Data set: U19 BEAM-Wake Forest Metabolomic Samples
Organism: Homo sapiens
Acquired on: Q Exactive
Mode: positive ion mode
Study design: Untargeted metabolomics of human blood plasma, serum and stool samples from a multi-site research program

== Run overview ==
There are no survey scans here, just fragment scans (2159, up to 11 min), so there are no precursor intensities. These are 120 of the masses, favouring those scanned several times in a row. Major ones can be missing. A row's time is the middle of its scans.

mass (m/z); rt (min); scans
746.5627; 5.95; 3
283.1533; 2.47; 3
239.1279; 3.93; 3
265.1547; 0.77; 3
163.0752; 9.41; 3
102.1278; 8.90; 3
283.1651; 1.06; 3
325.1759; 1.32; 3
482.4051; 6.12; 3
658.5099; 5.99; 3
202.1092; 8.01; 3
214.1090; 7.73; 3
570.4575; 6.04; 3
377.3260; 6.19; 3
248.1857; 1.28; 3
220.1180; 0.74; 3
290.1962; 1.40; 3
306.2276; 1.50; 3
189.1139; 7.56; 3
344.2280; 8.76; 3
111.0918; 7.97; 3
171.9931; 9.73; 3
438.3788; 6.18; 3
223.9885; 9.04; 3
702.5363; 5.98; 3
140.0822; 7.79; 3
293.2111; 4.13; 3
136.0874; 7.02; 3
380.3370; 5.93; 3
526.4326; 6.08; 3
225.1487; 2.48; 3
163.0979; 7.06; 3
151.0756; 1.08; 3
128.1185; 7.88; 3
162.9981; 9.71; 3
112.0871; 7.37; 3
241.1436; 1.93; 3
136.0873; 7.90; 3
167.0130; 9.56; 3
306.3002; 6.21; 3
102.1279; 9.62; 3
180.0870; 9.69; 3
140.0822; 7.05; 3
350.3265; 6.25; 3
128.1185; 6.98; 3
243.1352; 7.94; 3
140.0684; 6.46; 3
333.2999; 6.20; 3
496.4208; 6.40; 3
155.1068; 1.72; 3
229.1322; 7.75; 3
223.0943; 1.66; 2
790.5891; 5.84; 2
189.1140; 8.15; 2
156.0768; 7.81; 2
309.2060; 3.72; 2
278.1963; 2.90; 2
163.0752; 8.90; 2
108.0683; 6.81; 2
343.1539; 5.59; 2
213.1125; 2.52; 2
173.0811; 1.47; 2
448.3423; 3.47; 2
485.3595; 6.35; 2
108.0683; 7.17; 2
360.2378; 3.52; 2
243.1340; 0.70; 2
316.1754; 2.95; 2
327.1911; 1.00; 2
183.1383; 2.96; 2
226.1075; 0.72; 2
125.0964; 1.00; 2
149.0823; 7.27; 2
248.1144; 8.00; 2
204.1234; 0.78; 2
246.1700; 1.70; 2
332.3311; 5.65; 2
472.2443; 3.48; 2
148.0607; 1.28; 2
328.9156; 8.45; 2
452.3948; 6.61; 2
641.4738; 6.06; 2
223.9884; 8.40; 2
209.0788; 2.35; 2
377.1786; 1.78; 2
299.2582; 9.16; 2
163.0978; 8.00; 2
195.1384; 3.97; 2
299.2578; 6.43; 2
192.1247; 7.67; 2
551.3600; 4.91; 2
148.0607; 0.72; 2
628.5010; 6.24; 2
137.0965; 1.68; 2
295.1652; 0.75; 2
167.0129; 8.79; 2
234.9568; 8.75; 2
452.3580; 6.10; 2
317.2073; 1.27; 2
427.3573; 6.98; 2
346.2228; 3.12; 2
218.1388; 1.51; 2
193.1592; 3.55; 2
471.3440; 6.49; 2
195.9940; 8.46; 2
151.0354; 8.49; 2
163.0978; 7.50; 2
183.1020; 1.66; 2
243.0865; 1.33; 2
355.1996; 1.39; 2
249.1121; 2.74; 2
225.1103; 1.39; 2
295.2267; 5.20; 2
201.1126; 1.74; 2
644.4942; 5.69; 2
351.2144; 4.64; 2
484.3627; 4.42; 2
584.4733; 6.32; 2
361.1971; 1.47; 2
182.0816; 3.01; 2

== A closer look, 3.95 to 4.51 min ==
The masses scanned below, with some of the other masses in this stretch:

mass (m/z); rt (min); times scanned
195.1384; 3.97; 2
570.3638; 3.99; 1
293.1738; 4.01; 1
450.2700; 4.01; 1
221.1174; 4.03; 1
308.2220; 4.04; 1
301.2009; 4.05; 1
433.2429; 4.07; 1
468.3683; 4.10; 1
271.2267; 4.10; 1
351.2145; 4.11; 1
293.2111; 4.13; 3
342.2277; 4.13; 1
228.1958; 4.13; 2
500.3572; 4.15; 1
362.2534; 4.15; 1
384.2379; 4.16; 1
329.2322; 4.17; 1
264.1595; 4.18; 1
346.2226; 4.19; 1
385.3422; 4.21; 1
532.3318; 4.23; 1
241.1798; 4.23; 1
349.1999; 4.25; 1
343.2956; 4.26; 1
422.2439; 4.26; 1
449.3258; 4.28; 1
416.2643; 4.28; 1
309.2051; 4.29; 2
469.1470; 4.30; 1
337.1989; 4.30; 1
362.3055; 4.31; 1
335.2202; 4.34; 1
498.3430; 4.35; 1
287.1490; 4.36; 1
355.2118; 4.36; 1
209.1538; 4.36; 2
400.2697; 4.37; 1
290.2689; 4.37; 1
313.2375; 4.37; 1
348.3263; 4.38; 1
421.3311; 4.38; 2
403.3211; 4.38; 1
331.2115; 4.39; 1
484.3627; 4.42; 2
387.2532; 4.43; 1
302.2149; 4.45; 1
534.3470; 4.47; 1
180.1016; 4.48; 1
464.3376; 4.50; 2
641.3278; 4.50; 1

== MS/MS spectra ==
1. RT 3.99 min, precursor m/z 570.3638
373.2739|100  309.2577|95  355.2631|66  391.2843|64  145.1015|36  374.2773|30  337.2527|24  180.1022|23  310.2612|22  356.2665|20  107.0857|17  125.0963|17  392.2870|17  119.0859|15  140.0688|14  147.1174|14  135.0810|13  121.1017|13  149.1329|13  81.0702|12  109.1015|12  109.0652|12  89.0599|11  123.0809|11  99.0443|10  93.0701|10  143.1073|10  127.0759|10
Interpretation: The ion is C30H52NO9+. Estimated probability 0.98. Likely class: Steroids and steroid derivatives.
Peak formulas, by exact mass:
- 81.0702 C6H9+
- 89.0599 C4H9O2+
- 93.0701 C7H9+
- 99.0443 C5H7O2+
- 107.0857 C8H11+
- 109.0652 C7H9O+
- 109.1015 C8H13+
- 119.0859 C9H11+
- 121.1017 C9H13+
- 123.0809 C8H11O+
- 125.0963 C8H13O+
- 127.0759 C7H11O2+
- 135.0810 C9H11O+
- 143.1073 C8H15O2+
- 145.1015 C11H13+
- 147.1174 C11H15+
- 149.1329 C11H17+
- 180.1022 C10H14NO2+
- 309.2577 C23H33+
- 373.2739 C24H37O3+ (loss of C6H15NO6)
- 391.2843 C24H39O4+ (loss of C6H13NO5)

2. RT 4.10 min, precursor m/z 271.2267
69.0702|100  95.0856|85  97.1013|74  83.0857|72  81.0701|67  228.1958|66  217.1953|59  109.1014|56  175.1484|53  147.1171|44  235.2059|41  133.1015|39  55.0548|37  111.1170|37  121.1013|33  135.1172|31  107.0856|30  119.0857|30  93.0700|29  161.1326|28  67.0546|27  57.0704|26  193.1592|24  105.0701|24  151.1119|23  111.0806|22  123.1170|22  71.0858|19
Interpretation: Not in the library, but it fragments like 16-hydroxypalmitic acid (O=C(O)CCCCCCCCCCCCCCCO) offset by -2.0157 = -H2. (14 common, 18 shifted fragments) Likely C16H30O3, observed as [M+H]+. The formula is firmer than the structure.
Peak formulas, by exact mass:
- 55.0548 C4H7+
- 57.0704 C4H9+
- 67.0546 C5H7+
- 69.0702 C5H9+
- 71.0858 C5H11+
- 81.0701 C6H9+ (loss of C10H22O3)
- 83.0857 C6H11+ (loss of C10H20O3)
- 93.0700 C7H9+
- 95.0856 C7H11+ (loss of C9H20O3)
- 97.1013 C7H13+ (loss of C9H18O3)
- 105.0701 C8H9+
- 107.0856 C8H11+
- 109.1014 C8H13+ (loss of C8H18O3)
- 111.0806 C7H11O+ (loss of C9H20O2)
- 111.1170 C8H15+ (loss of C8H16O3)
- 119.0857 C9H11+
- 121.1013 C9H13+
- 123.1170 C9H15+ (loss of C7H16O3)
- 133.1015 C10H13+
- 135.1172 C10H15+
- 147.1171 C11H15+
- 175.1484 C13H19+
- 193.1592 C13H21O+
- 217.1953 C16H25+ (loss of 3 H2O)
- 235.2059 C16H27O+ (loss of 2 H2O)

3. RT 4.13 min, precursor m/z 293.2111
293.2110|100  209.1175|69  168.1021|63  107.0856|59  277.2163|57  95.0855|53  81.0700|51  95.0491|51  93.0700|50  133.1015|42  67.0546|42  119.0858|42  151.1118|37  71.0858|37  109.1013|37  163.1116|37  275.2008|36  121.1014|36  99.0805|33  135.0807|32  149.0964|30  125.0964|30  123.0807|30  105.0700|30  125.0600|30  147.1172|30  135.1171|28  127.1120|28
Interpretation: C18H29O3+; most likely C18H28O3 as [M+H]+. No structure assigned. Estimated probability 0.81.
Peak formulas, by exact mass:
- 67.0546 C5H7+
- 71.0858 C5H11+
- 81.0700 C6H9+
- 93.0700 C7H9+
- 95.0491 C6H7O+ (loss of C12H22O2)
- 95.0855 C7H11+ (loss of C11H18O3)
- 99.0805 C6H11O+ (loss of C12H18O2)
- 105.0700 C8H9+ (loss of C10H20O3)
- 107.0856 C8H11+ (loss of C10H18O3)
- 109.1013 C8H13+ (loss of C10H16O3)
- 119.0858 C9H11+ (loss of C9H18O3)
- 121.1014 C9H13+ (loss of C9H16O3)
- 123.0807 C8H11O+ (loss of C10H18O2)
- 125.0600 C7H9O2+ (loss of C11H20O)
- 125.0964 C8H13O+ (loss of C10H16O2)
- 127.1120 C8H15O+ (loss of C10H14O2)
- 133.1015 C10H13+ (loss of C8H16O3)
- 135.0807 C9H11O+ (loss of C9H18O2)
- 135.1171 C10H15+ (loss of C8H14O3)
- 147.1172 C11H15+ (loss of C7H14O3)
- 149.0964 C10H13O+ (loss of C8H16O2)
- 151.1118 C10H15O+ (loss of C8H14O2)
- 163.1116 C11H15O+ (loss of C7H14O2)
- 209.1175 C12H17O3+ (loss of C6H12)
- 275.2008 C18H27O2+ (loss of H2O)
- 293.2110 C18H29O3+ precursor

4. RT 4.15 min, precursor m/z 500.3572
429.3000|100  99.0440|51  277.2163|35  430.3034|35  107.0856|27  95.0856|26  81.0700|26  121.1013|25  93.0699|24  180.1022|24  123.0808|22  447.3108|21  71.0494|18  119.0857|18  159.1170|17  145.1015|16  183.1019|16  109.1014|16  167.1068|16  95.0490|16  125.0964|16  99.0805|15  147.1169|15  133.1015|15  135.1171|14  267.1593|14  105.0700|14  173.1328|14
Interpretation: The ion is C27H50NO7+. This scan alone may not settle the call. Estimated probability 0.95.
Peak formulas, by exact mass:
- 71.0494 C4H7O+
- 81.0700 C6H9+
- 93.0699 C7H9+
- 95.0490 C6H7O+
- 95.0856 C7H11+
- 99.0440 C5H7O2+
- 99.0805 C6H11O+
- 105.0700 C8H9+
- 107.0856 C8H11+
- 109.1014 C8H13+
- 119.0857 C9H11+
- 121.1013 C9H13+
- 123.0808 C8H11O+
- 125.0964 C8H13O+
- 133.1015 C10H13+
- 135.1171 C10H15+
- 145.1015 C11H13+
- 147.1169 C11H15+
- 159.1170 C12H15+
- 167.1068 C10H15O2+
- 173.1328 C13H17+
- 180.1022 C10H14NO2+
- 183.1019 C10H15O3+
- 267.1593 C15H23O4+
- 277.2163 C18H29O2+
- 429.3000 C27H41O4+
- 447.3108 C27H43O5+ (loss of 2 H2O + NH3)

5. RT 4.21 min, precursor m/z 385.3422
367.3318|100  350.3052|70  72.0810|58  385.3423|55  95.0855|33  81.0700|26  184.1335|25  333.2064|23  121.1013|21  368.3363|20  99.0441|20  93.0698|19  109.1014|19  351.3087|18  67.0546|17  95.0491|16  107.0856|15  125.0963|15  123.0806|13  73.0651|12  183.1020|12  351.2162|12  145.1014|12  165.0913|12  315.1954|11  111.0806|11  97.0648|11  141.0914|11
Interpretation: Tentative composition C22H45N2O3+. Estimated probability 0.57.
Peak formulas, by exact mass:
- 67.0546 C5H7+
- 72.0810 C4H10N+
- 73.0651 C4H9O+
- 81.0700 C6H9+
- 93.0698 C7H9+
- 95.0491 C6H7O+
- 95.0855 C7H11+
- 97.0648 C6H9O+
- 99.0441 C5H7O2+
- 107.0856 C8H11+
- 109.1014 C8H13+
- 111.0806 C7H11O+
- 121.1013 C9H13+
- 123.0806 C8H11O+
- 125.0963 C8H13O+
- 141.0914 C8H13O2+
- 145.1014 C11H13+
- 165.0913 C10H13O2+
- 183.1020 C10H15O3+
- 184.1335 C10H18NO2+
- 350.3052 C22H40NO2+ (loss of H2O + NH3)
- 367.3318 C22H43N2O2+ (loss of H2O)
- 385.3423 C22H45N2O3+ precursor

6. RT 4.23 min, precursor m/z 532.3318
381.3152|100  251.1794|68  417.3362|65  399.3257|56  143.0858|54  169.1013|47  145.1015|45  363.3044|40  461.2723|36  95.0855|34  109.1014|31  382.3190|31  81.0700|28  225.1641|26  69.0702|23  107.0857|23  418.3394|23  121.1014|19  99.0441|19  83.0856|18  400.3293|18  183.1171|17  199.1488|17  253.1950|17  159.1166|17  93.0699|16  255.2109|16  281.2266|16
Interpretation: Tentative composition C27H50NO7S+. Estimated probability 0.59.
Peak formulas, by exact mass:
- 69.0702 C5H9+
- 81.0700 C6H9+
- 83.0856 C6H11+
- 93.0699 C7H9+
- 95.0855 C7H11+
- 99.0441 C5H7O2+
- 107.0857 C8H11+
- 109.1014 C8H13+
- 121.1014 C9H13+
- 143.0858 C11H11+
- 145.1015 C11H13+
- 159.1166 C12H15+
- 169.1013 C13H13+
- 183.1171 C14H15+
- 199.1488 C15H19+
- 225.1641 C17H21+
- 251.1794 C19H23+
- 253.1950 C19H25+
- 255.2109 C19H27+
- 281.2266 C21H29+
- 461.2723 C27H41O4S+

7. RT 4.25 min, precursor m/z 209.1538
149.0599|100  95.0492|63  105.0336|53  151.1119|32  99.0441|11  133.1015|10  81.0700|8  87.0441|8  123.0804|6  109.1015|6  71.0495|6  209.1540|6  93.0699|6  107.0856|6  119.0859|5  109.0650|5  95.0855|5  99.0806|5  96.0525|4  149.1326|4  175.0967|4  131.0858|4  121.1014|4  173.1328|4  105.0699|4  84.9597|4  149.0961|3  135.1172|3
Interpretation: Tentative composition C13H21O2+. Estimated probability 0.66.
Peak formulas, by exact mass:
- 71.0495 C4H7O+ (loss of C9H14O)
- 81.0700 C6H9+ (loss of C7H12O2)
- 87.0441 C4H7O2+ (loss of C9H14)
- 93.0699 C7H9+ (loss of C6H12O2)
- 95.0492 C6H7O+ (loss of C7H14O)
- 95.0855 C7H11+ (loss of C6H10O2)
- 99.0441 C5H7O2+ (loss of C8H14)
- 99.0806 C6H11O+ (loss of C7H10O)
- 105.0336 C7H5O+
- 107.0856 C8H11+ (loss of C5H10O2)
- 109.0650 C7H9O+ (loss of C6H12O)
- 109.1015 C8H13+ (loss of C5H8O2)
- 119.0859 C9H11+ (loss of C4H10O2)
- 121.1014 C9H13+ (loss of C4H8O2)
- 123.0804 C8H11O+ (loss of C5H10O)
- 131.0858 C10H11+
- 133.1015 C10H13+ (loss of C3H8O2)
- 149.1326 C11H17+ (loss of C2H4O2)
- 151.1119 C10H15O+ (loss of C3H6O)
- 209.1540 C13H21O2+ precursor

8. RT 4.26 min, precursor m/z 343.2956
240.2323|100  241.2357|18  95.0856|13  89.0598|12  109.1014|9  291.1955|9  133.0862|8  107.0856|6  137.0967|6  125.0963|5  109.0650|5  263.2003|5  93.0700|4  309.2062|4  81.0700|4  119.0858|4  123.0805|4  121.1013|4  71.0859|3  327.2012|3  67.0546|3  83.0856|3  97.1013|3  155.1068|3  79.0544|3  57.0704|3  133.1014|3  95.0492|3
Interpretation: The ion is C19H39N2O3+. Estimated probability 1.00.
Peak formulas, by exact mass:
- 93.0700 C7H9+
- 95.0856 C7H11+
- 107.0856 C8H11+
- 109.0650 C7H9O+
- 109.1014 C8H13+
- 125.0963 C8H13O+
- 137.0967 C9H13O+
- 240.2323 C15H30NO+ (loss of C4H9NO2)

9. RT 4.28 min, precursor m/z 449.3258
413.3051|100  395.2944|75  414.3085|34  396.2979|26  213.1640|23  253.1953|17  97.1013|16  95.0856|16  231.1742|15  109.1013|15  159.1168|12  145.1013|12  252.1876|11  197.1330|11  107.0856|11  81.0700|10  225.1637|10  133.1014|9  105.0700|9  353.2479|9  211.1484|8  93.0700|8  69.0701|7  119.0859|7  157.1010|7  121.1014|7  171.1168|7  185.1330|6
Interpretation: The ion is C27H45O5+. Estimated probability 1.00. Likely class: Steroids and steroid derivatives.
Peak formulas, by exact mass:
- 69.0701 C5H9+
- 81.0700 C6H9+
- 93.0700 C7H9+
- 95.0856 C7H11+
- 97.1013 C7H13+
- 105.0700 C8H9+
- 107.0856 C8H11+
- 109.1013 C8H13+
- 119.0859 C9H11+
- 121.1014 C9H13+
- 133.1014 C10H13+
- 145.1013 C11H13+
- 157.1010 C12H13+
- 159.1168 C12H15+
- 171.1168 C13H15+
- 185.1330 C14H17+
- 197.1330 C15H17+
- 211.1484 C16H19+
- 213.1640 C16H21+
- 225.1637 C17H21+
- 231.1742 C16H23O+
- 353.2479 C24H33O2+
- 395.2944 C27H39O2+ (loss of 3 H2O)
- 413.3051 C27H41O3+ (loss of 2 H2O)
Possible structures (probability):
- CC(CCCC(C)C1C(O)CC2C3C(O)CC4CC(O)CCC4(C)C3CC(O)C21C)C(=O)O as [M+H-H2O]+, p=0.18
- C=CCC1C(O)C2C(CC(O)C3(C)C(C(C)CCC(=O)O)CCC23)C2(C)CCC(O)CC12 as [M+H]+, p=0.04
- other, p=0.78

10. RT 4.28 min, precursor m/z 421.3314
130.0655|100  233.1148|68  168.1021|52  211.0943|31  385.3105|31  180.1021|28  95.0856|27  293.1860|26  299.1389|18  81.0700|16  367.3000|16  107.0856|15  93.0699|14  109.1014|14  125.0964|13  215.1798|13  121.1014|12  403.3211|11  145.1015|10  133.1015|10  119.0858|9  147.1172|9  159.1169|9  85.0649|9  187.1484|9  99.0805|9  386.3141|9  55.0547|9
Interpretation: Tentative composition C26H45O4+. Some main peaks are unassigned, so the spectrum may be mixed.

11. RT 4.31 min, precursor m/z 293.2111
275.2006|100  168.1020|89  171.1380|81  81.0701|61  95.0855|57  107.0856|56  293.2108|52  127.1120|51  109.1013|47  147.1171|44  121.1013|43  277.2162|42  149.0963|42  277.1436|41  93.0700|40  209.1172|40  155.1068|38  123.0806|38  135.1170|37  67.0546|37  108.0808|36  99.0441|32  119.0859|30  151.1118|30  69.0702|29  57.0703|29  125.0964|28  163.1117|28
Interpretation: C18H29O3+; most likely C18H28O3 as [M+H]+. No structure assigned. Estimated probability 0.72.
Peak formulas, by exact mass:
- 57.0703 C4H9+
- 67.0546 C5H7+
- 69.0702 C5H9+
- 81.0701 C6H9+
- 93.0700 C7H9+
- 95.0855 C7H11+ (loss of C11H18O3)
- 99.0441 C5H7O2+ (loss of C13H22O)
- 107.0856 C8H11+ (loss of C10H18O3)
- 109.1013 C8H13+ (loss of C10H16O3)
- 119.0859 C9H11+ (loss of C9H18O3)
- 121.1013 C9H13+ (loss of C9H16O3)
- 123.0806 C8H11O+ (loss of C10H18O2)
- 125.0964 C8H13O+ (loss of C10H16O2)
- 127.1120 C8H15O+ (loss of C10H14O2)
- 135.1170 C10H15+ (loss of C8H14O3)
- 147.1171 C11H15+ (loss of C7H14O3)
- 149.0963 C10H13O+ (loss of C8H16O2)
- 151.1118 C10H15O+ (loss of C8H14O2)
- 155.1068 C9H15O2+ (loss of C9H14O)
- 163.1117 C11H15O+ (loss of C7H14O2)
- 171.1380 C10H19O2+ (loss of C8H10O)
- 209.1172 C12H17O3+ (loss of C6H12)
- 275.2006 C18H27O2+ (loss of H2O)
- 293.2108 C18H29O3+ precursor

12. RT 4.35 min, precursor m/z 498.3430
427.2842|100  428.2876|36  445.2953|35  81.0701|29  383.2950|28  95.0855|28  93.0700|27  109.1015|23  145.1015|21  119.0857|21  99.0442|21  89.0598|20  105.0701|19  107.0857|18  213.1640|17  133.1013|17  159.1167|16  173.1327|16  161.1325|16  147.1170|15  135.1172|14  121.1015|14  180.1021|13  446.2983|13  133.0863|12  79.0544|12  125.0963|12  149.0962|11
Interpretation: C27H48NO7+; most likely C27H44O7 as [M+NH4]+. No structure assigned. Estimated probability 0.94. Likely class: Steroids and steroid derivatives.
Peak formulas, by exact mass:
- 79.0544 C6H7+
- 81.0701 C6H9+
- 93.0700 C7H9+
- 95.0855 C7H11+
- 99.0442 C5H7O2+
- 105.0701 C8H9+
- 107.0857 C8H11+
- 109.1015 C8H13+
- 119.0857 C9H11+
- 121.1015 C9H13+
- 125.0963 C8H13O+
- 133.1013 C10H13+
- 135.1172 C10H15+
- 145.1015 C11H13+
- 147.1170 C11H15+
- 149.0962 C10H13O+
- 159.1167 C12H15+
- 161.1325 C12H17+
- 173.1327 C13H17+
- 180.1021 C10H14NO2+
- 213.1640 C16H21+
- 383.2950 C26H39O2+
- 427.2842 C27H39O4+
- 445.2953 C27H41O5+ (loss of 2 H2O + NH3)
Possible structures for C27H44O7 [M+NH4]+ (probability):
- CC(CCCC(C(=O)O)C(=O)O)C1CCC2C3C(O)CC4CC(O)CCC4(C)C3CC(O)C12C (in silico), p=0.13
- other, p=0.87

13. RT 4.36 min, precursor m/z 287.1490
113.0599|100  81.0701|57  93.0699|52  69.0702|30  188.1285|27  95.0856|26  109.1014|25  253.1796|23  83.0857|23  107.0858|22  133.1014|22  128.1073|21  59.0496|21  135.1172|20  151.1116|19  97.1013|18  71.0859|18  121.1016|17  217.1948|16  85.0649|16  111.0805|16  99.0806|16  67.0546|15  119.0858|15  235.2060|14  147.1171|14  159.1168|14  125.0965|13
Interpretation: The ion is C14H23O6+. Estimated probability 0.94.
Peak formulas, by exact mass:
- 59.0496 C3H7O+
- 67.0546 C5H7+
- 69.0702 C5H9+
- 71.0859 C5H11+
- 81.0701 C6H9+
- 83.0857 C6H11+
- 85.0649 C5H9O+
- 93.0699 C7H9+ (loss of C7H14O6)
- 95.0856 C7H11+ (loss of C7H12O6)
- 97.1013 C7H13+ (loss of C7H10O6)
- 99.0806 C6H11O+ (loss of C8H12O5)
- 107.0858 C8H11+ (loss of C6H12O6)
- 109.1014 C8H13+ (loss of C6H10O6)
- 111.0805 C7H11O+ (loss of C7H12O5)
- 113.0599 C6H9O2+ (loss of C8H14O4)
- 119.0858 C9H11+ (loss of C5H12O6)
- 121.1016 C9H13+ (loss of C5H10O6)
- 125.0965 C8H13O+ (loss of C6H10O5)
- 133.1014 C10H13+ (loss of C4H10O6)
- 135.1172 C10H15+ (loss of C4H8O6)
- 147.1171 C11H15+ (loss of C3H8O6)
- 151.1116 C10H15O+ (loss of C4H8O5)
- 159.1168 C12H15+

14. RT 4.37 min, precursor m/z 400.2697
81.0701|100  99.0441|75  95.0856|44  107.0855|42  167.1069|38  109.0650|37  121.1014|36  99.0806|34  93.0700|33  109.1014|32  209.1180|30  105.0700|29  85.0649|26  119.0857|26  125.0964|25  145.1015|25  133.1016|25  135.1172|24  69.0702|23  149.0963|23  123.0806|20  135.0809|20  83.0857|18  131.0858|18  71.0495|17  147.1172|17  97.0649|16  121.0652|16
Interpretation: Tentative composition C21H38NO6+. Estimated probability 0.82.
Peak formulas, by exact mass:
- 69.0702 C5H9+
- 71.0495 C4H7O+
- 81.0701 C6H9+
- 83.0857 C6H11+
- 85.0649 C5H9O+
- 93.0700 C7H9+
- 95.0856 C7H11+
- 97.0649 C6H9O+
- 99.0441 C5H7O2+
- 99.0806 C6H11O+
- 105.0700 C8H9+
- 107.0855 C8H11+
- 109.0650 C7H9O+
- 109.1014 C8H13+
- 119.0857 C9H11+
- 121.0652 C8H9O+
- 121.1014 C9H13+
- 123.0806 C8H11O+
- 125.0964 C8H13O+
- 131.0858 C10H11+
- 133.1016 C10H13+
- 135.0809 C9H11O+
- 135.1172 C10H15+
- 145.1015 C11H13+
- 147.1172 C11H15+
- 149.0963 C10H13O+
- 167.1069 C10H15O2+
- 209.1180 C12H17O3+ (loss of C9H21NO3)

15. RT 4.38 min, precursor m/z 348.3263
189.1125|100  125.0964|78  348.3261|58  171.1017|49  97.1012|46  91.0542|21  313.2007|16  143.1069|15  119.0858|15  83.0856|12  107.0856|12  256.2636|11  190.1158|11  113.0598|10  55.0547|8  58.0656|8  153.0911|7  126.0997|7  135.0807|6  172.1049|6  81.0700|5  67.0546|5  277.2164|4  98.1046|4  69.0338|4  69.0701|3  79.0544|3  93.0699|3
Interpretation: The ion is C23H42NO+.

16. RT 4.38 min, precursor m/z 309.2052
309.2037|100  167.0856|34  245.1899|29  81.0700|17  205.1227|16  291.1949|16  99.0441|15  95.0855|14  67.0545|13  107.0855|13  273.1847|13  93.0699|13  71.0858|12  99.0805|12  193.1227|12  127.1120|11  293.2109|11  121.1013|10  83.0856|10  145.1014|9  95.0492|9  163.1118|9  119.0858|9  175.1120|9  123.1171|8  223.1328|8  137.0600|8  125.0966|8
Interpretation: Precursor loses H2O to 291.1949, 2 H2O to 273.1847, CH2O2 + H2O to 245.1899. Tentative formulas, best first: C18H29O4+, score 0.84. Assuming C18H29O4+: assigned product ions: 291.1949 C18H27O3+, 273.1847 C18H25O2+, 245.1899 C17H25O+, 223.1328 C13H19O3+, 205.1227 C13H17O2+, 193.1227 C12H17O2+, 175.1120 C12H15O+, 167.0856 C13H11+, 163.1118 C11H15O+, 145.1014 C11H13+, 137.0600 C8H9O2+, 127.1120 C8H15O+, 125.0966 C8H13O+, 123.1171 C9H15+, 121.1013 C9H13+, 119.0858 C9H11+, 107.0855 C8H11+, 99.0805 C6H11O+, 99.0441 C5H7O2+, 95.0855 C7H11+, 95.0492 C6H7O+, 93.0699 C7H9+, 83.0856 C6H11+, 81.0700 C6H9+, 71.0858 C5H11+, 67.0545 C5H7+. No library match. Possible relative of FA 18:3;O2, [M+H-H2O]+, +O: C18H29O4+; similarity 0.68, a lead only.

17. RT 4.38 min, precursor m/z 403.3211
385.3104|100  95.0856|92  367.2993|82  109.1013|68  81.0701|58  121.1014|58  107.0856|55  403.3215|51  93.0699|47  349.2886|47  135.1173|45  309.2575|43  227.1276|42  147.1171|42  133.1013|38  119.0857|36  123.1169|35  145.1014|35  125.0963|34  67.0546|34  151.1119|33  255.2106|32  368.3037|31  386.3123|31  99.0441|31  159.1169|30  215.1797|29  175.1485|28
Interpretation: The ion is C26H43O3+. Estimated probability 0.99.
Peak formulas, by exact mass:
- 67.0546 C5H7+
- 81.0701 C6H9+
- 93.0699 C7H9+
- 95.0856 C7H11+
- 99.0441 C5H7O2+
- 107.0856 C8H11+
- 109.1013 C8H13+
- 119.0857 C9H11+
- 121.1014 C9H13+
- 123.1169 C9H15+
- 125.0963 C8H13O+
- 133.1013 C10H13+
- 135.1173 C10H15+
- 145.1014 C11H13+
- 147.1171 C11H15+
- 151.1119 C10H15O+
- 159.1169 C12H15+
- 175.1485 C13H19+
- 215.1797 C16H23+ (loss of C10H20O3)
- 255.2106 C19H27+ (loss of C7H16O3)
- 309.2575 C23H33+
- 349.2886 C26H37+ (loss of 3 H2O)
- 367.2993 C26H39O+ (loss of 2 H2O)
- 385.3104 C26H41O2+ (loss of H2O)
- 403.3215 C26H43O3+ precursor

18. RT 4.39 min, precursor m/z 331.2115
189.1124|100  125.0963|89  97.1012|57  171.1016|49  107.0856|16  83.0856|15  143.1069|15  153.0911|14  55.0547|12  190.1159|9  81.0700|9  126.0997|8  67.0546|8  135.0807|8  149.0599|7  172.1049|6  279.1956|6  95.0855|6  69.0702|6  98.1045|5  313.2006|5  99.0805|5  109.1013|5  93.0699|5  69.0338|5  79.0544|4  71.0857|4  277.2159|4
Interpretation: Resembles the [M+H]+ spectrum of MG 9:1;O2 (m/z 263.1489); the precursor differs by +C5H8. (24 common, 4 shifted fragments) Ion C17H31O6+, neutral C17H30O6. The formula is firmer than the structure.
Peak formulas, by exact mass:
- 55.0547 C4H7+
- 67.0546 C5H7+
- 69.0338 C4H5O+
- 69.0702 C5H9+
- 79.0544 C6H7+
- 81.0700 C6H9+
- 83.0856 C6H11+
- 93.0699 C7H9+
- 95.0855 C7H11+
- 97.1012 C7H13+
- 107.0856 C8H11+
- 109.1013 C8H13+
- 125.0963 C8H13O+
- 135.0807 C9H11O+
- 143.1069 C8H15O2+ (loss of C9H16O4)
- 153.0911 C9H13O2+ (loss of C8H18O4)
- 171.1016 C9H15O3+ (loss of C8H16O3)
- 189.1124 C9H17O4+ (loss of C8H14O2)
- 313.2006 C17H29O5+ (loss of H2O)

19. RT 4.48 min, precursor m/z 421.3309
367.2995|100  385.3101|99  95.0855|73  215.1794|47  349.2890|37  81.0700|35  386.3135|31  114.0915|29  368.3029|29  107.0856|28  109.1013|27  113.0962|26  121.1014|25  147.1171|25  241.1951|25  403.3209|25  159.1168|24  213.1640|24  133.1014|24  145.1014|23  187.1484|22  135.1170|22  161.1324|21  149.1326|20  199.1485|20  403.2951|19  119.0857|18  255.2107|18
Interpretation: The ion is C26H45O4+. Estimated probability 1.00. Likely class: Steroids and steroid derivatives.
Peak formulas, by exact mass:
- 81.0700 C6H9+
- 95.0855 C7H11+
- 107.0856 C8H11+
- 109.1013 C8H13+
- 113.0962 C7H13O+
- 119.0857 C9H11+
- 121.1014 C9H13+
- 133.1014 C10H13+
- 135.1170 C10H15+
- 145.1014 C11H13+
- 147.1171 C11H15+
- 149.1326 C11H17+
- 159.1168 C12H15+
- 161.1324 C12H17+
- 187.1484 C14H19+
- 199.1485 C15H19+
- 213.1640 C16H21+
- 215.1794 C16H23+
- 349.2890 C26H37+
- 367.2995 C26H39O+ (loss of 3 H2O)
- 385.3101 C26H41O2+ (loss of 2 H2O)
- 403.3209 C26H43O3+ (loss of H2O)

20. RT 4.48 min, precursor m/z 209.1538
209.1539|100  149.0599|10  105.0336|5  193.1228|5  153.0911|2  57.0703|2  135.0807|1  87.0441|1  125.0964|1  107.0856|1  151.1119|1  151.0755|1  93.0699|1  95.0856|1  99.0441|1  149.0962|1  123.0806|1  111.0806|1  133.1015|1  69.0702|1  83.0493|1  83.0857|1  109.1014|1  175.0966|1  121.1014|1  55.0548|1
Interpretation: Tentative composition C13H21O2+. Estimated probability 0.67.
Peak formulas, by exact mass:
- 55.0548 C4H7+ (loss of C9H14O2)
- 57.0703 C4H9+ (loss of C9H12O2)
- 69.0702 C5H9+ (loss of C8H12O2)
- 83.0493 C5H7O+ (loss of C8H14O)
- 83.0857 C6H11+ (loss of C7H10O2)
- 87.0441 C4H7O2+ (loss of C9H14)
- 93.0699 C7H9+ (loss of C6H12O2)
- 95.0856 C7H11+ (loss of C6H10O2)
- 99.0441 C5H7O2+ (loss of C8H14)
- 105.0336 C7H5O+
- 107.0856 C8H11+ (loss of C5H10O2)
- 109.1014 C8H13+ (loss of C5H8O2)
- 111.0806 C7H11O+ (loss of C6H10O)
- 121.1014 C9H13+ (loss of C4H8O2)
- 123.0806 C8H11O+ (loss of C5H10O)
- 125.0964 C8H13O+ (loss of C5H8O)
- 133.1015 C10H13+ (loss of C3H8O2)
- 135.0807 C9H11O+ (loss of C4H10O)
- 149.0962 C10H13O+ (loss of C3H8O)
- 151.0755 C9H11O2+ (loss of C4H10)
- 151.1119 C10H15O+ (loss of C3H6O)
- 153.0911 C9H13O2+ (loss of C4H8)
- 193.1228 C12H17O2+ (loss of CH4)
- 209.1539 C13H21O2+ precursor

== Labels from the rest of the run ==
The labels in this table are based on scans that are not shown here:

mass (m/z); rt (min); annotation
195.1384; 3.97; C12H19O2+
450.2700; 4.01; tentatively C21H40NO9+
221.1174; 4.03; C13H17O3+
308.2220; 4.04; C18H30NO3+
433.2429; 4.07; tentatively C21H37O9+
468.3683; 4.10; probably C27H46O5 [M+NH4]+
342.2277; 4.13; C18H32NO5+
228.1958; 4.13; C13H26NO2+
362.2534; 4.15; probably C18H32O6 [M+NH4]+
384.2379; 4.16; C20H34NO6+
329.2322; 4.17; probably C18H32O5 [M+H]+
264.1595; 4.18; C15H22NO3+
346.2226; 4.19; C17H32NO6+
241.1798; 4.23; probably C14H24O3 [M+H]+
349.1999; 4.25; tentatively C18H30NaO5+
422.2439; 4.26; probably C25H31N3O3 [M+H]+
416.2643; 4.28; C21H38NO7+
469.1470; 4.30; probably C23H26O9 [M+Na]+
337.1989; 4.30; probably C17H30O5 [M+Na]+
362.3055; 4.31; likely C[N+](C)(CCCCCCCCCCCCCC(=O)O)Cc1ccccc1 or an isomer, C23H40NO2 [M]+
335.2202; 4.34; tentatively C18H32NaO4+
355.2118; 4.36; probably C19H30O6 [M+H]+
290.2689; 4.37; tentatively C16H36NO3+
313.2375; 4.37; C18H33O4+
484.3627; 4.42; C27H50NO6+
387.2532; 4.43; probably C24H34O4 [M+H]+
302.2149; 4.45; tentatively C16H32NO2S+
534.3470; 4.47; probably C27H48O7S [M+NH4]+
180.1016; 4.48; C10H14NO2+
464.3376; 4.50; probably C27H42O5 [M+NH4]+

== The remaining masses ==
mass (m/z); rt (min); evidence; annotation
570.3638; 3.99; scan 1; C30H52NO9+
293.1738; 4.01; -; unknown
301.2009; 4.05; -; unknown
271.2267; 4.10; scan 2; probably C16H30O3 [M+H]+
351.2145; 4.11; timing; probably [M+Na]+ of the molecule that gives 329.2322 (C18H32O5)
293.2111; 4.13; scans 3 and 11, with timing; probably [M+H-2H2O]+ of the molecule that gives 329.2322 (C18H32O5)
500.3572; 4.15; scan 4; probably C27H50NO7+
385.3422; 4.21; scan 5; tentatively C22H45N2O3+
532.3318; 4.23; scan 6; tentatively C27H50NO7S+
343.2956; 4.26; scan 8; C19H39N2O3+
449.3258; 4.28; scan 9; C27H45O5+
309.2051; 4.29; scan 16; unknown
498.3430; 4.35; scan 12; probably C27H44O7 [M+NH4]+
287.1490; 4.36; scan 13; C14H23O6+
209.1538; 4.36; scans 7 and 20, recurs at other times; tentatively C13H21O2+ (perhaps background, or a peak's tail)
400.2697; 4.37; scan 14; tentatively C21H38NO6+
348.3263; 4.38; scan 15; probably C23H42NO+
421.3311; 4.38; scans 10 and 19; tentatively C26H45O4+ (the spectrum may be mixed)
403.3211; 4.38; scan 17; C26H43O3+
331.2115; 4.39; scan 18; probably C17H30O6 [M+H]+
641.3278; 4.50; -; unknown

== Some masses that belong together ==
- At 4.17 min, 3 masses probably come from one molecule, C18H32O5: 329.2322 [M+H]+, 351.2145 [M+Na]+ and 293.2111 [M+H-2H2O]+.